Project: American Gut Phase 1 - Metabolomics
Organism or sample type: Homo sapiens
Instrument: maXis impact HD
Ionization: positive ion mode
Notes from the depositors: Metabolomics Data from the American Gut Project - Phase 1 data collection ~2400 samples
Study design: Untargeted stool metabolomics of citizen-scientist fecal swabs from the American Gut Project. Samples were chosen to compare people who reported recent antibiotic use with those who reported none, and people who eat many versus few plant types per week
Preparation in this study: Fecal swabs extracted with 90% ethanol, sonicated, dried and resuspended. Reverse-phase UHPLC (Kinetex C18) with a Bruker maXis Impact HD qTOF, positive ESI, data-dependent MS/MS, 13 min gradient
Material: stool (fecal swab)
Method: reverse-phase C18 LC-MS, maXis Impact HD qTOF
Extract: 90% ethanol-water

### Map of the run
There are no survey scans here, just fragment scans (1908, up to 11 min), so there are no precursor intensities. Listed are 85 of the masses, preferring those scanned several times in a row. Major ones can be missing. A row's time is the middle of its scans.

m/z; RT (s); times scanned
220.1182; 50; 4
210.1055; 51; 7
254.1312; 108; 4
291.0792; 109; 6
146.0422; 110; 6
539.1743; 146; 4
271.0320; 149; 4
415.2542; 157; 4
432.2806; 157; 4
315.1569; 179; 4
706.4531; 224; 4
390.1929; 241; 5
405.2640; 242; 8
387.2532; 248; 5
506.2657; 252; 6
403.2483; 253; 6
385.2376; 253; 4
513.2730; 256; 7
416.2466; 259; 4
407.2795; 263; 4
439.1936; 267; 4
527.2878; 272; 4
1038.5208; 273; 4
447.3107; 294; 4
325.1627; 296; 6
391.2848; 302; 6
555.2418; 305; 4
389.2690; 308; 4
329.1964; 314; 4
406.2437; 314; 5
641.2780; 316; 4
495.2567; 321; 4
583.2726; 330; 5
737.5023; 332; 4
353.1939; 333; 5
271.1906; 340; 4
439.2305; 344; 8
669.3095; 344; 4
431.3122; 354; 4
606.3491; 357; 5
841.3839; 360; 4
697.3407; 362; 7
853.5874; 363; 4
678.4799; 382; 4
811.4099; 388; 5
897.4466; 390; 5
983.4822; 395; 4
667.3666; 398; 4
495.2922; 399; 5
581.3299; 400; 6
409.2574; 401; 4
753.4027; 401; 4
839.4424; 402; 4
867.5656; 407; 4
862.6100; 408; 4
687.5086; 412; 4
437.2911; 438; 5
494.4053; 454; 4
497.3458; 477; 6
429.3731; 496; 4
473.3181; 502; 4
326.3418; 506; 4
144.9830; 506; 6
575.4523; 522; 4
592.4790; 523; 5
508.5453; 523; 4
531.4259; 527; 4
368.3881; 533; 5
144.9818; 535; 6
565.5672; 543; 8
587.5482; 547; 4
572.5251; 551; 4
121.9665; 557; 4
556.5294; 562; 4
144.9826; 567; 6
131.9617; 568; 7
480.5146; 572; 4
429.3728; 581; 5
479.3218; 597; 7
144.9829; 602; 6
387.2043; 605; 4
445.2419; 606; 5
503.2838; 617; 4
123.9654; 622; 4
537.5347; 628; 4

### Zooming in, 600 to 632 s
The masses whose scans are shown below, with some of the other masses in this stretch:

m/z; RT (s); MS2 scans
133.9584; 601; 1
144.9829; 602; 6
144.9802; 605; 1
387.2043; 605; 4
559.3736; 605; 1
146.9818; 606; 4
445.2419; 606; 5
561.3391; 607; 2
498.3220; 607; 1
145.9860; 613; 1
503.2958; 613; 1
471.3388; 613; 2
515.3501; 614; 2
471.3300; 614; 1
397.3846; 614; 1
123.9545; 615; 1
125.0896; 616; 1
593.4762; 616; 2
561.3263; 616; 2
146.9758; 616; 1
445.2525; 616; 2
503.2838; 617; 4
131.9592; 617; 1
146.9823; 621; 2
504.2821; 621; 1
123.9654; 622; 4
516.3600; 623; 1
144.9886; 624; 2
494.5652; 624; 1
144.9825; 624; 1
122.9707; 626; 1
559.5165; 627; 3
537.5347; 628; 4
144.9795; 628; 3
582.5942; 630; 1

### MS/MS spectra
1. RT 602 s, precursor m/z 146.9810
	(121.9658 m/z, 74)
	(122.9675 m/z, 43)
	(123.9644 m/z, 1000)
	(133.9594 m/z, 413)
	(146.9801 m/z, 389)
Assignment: Likely inorganic or metal-containing ion. Confidence 0.80.

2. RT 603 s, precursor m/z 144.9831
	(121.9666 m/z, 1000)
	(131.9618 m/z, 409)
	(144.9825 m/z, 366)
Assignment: Tentative composition C5H2N2NaS+. A better scan would help confirm this. Much of the strong signal is not assigned to this ion.

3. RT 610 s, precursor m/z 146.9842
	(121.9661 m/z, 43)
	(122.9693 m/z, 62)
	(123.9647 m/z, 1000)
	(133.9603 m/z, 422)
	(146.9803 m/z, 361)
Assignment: Likely inorganic or metal-containing ion. Confidence 0.80.

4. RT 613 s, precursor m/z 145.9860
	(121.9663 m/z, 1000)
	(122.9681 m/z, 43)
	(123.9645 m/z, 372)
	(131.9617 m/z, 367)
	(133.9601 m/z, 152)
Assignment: Likely inorganic or metal-containing ion. Confidence 0.80.

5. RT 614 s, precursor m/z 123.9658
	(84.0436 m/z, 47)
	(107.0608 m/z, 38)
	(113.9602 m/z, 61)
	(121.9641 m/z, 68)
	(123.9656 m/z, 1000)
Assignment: Likely inorganic or metal-containing ion. A better scan would help confirm this. Confidence 0.66.

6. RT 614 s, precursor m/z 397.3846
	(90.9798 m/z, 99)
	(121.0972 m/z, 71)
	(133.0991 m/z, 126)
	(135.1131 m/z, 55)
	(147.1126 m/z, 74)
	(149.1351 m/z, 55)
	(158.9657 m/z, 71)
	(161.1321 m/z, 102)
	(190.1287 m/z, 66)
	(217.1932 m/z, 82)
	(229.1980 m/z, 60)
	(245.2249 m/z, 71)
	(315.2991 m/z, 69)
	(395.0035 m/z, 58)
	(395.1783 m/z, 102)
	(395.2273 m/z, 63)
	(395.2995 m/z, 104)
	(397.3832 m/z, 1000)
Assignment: Ion formula C29H49+; adduct and structure open. A better scan would help confirm this.

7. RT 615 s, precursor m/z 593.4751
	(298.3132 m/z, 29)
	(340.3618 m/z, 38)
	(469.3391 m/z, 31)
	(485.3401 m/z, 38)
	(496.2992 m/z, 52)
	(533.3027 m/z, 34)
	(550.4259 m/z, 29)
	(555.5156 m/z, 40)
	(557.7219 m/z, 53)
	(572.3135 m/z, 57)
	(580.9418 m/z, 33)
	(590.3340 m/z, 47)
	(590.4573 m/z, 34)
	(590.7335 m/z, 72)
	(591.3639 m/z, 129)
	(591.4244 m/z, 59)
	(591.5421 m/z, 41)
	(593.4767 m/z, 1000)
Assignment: Tentative composition C36H65O6+. A better scan would help confirm this.

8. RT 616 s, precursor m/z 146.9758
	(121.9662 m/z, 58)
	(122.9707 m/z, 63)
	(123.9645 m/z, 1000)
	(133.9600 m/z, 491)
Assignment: Likely inorganic or metal-containing ion. Confidence 0.80.

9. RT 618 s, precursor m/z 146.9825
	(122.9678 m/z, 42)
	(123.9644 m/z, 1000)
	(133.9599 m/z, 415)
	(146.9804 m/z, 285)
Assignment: Likely inorganic or metal-containing ion. Confidence 0.80.

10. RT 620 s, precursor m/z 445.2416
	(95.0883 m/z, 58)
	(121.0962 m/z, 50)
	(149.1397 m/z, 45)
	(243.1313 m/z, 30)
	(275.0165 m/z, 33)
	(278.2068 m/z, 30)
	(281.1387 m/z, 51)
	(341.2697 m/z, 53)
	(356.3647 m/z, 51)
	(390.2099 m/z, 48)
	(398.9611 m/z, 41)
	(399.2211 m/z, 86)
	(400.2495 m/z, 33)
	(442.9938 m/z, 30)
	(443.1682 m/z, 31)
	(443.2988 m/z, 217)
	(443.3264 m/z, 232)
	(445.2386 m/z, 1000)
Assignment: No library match. No confident formula. Fragments with one fitting formula: 149.1397 C5H17N4O+, 121.0962 C4H13N2O2+.

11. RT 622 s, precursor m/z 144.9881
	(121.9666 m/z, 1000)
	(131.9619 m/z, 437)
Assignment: Likely inorganic or metal-containing ion. Confidence 0.80.

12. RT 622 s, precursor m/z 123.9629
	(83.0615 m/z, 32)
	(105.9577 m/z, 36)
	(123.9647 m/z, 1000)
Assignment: Likely inorganic or metal-containing ion. A better scan would help confirm this. Confidence 0.72.

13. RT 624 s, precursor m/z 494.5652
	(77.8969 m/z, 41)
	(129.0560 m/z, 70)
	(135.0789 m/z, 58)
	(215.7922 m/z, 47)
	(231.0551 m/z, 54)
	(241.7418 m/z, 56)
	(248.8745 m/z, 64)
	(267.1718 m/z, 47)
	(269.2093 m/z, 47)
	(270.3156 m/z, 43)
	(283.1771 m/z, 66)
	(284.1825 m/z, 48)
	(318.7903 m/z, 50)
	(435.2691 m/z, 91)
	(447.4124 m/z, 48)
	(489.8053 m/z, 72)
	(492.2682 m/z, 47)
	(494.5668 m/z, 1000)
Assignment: Tentative composition C34H72N+. A better scan would help confirm this.

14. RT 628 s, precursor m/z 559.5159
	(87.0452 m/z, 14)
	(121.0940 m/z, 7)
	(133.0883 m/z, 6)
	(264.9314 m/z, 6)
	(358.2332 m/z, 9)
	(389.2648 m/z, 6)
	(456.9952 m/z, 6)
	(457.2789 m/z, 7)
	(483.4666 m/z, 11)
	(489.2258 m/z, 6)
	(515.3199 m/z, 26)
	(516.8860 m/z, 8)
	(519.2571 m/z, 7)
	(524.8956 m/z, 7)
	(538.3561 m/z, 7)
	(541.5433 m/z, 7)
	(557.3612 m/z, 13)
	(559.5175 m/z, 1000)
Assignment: Tentative composition C34H68N2NaO2+. Another ion of the same compound would help confirm this.

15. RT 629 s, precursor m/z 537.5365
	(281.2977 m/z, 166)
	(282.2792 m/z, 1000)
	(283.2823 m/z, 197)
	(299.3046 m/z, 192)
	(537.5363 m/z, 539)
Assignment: Ion C34H69N2O2+, likely [M+H]+ of C34H68N2O2; structure open. A better scan would help confirm this. Confidence 0.93.
Ranked candidates for C34H68N2O2 [M+H]+:
- N-[2-(hexadecanoylamino)ethyl]hexadecanamide, CCCCCCCCCCCCCCCC(=O)NCCNC(=O)CCCCCCCCCCCCCCC: 45%
- not listed: 55%
Peak formulas, by exact mass:
- m/z 282.2792 C18H36NO+
- m/z 299.3046 C18H39N2O+
- m/z 537.5363 C34H69N2O2+ precursor

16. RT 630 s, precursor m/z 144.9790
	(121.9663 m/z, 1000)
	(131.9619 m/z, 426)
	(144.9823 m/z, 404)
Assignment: Likely inorganic or metal-containing ion. A better scan would help confirm this. Confidence 0.62.

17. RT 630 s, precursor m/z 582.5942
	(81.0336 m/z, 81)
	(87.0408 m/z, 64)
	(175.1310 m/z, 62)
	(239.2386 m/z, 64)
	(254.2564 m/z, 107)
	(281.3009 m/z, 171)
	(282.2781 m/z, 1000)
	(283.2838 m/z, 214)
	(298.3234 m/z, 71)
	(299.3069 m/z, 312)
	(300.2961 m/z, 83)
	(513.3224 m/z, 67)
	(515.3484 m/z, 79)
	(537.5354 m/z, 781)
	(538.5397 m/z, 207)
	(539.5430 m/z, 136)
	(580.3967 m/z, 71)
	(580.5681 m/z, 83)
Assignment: [M+NH4]+ of C36H72N2O2; probably N-[2-(hexadecanoylamino)ethyl]octadecanamide, CCCCCCCCCCCCCCCCCC(=O)NCCNC(=O)CCCCCCCCCCCCCCC or a near isomer. Confidence 0.71.
Peak formulas, by exact mass:
- m/z 81.0336 C5H5O+
- m/z 282.2781 C18H36NO+
- m/z 299.3069 C18H39N2O+
- m/z 537.5354 C34H69N2O2+ (loss of C2H7N)

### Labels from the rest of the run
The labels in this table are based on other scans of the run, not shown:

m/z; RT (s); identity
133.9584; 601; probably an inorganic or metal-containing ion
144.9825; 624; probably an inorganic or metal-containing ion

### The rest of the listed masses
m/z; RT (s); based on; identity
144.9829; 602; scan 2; tentatively C5H2N2NaS+ (the spectrum may be mixed)
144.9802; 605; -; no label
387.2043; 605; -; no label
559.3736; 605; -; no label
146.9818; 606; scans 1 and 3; probably an inorganic or metal-containing ion
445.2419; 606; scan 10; no label
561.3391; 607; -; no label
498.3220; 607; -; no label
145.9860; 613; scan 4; probably an inorganic or metal-containing ion
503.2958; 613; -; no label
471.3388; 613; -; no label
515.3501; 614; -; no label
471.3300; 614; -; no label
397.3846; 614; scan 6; probably C29H49+
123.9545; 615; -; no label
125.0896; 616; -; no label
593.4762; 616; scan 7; tentatively C36H65O6+
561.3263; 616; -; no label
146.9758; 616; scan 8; probably an inorganic or metal-containing ion
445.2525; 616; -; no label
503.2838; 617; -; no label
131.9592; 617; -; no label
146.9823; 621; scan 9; probably an inorganic or metal-containing ion
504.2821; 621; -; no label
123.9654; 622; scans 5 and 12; probably an inorganic or metal-containing ion
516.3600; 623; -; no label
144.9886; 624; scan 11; probably an inorganic or metal-containing ion
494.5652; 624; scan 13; tentatively C34H72N+
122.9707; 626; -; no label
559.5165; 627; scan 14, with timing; probably [M+Na]+ of the molecule that gives 537.5347 (C34H68N2O2)
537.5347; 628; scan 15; probably C34H68N2O2 [M+H]+
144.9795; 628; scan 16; probably an inorganic or metal-containing ion
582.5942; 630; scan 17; likely N-[2-(hexadecanoylamino)ethyl]octadecanamide or an isomer, C36H72N2O2 [M+NH4]+, usually a lab contaminant

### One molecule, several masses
- At 628 s, 2 masses probably come from one molecule, C34H68N2O2: 537.5347 [M+H]+ and 559.5165 [M+Na]+.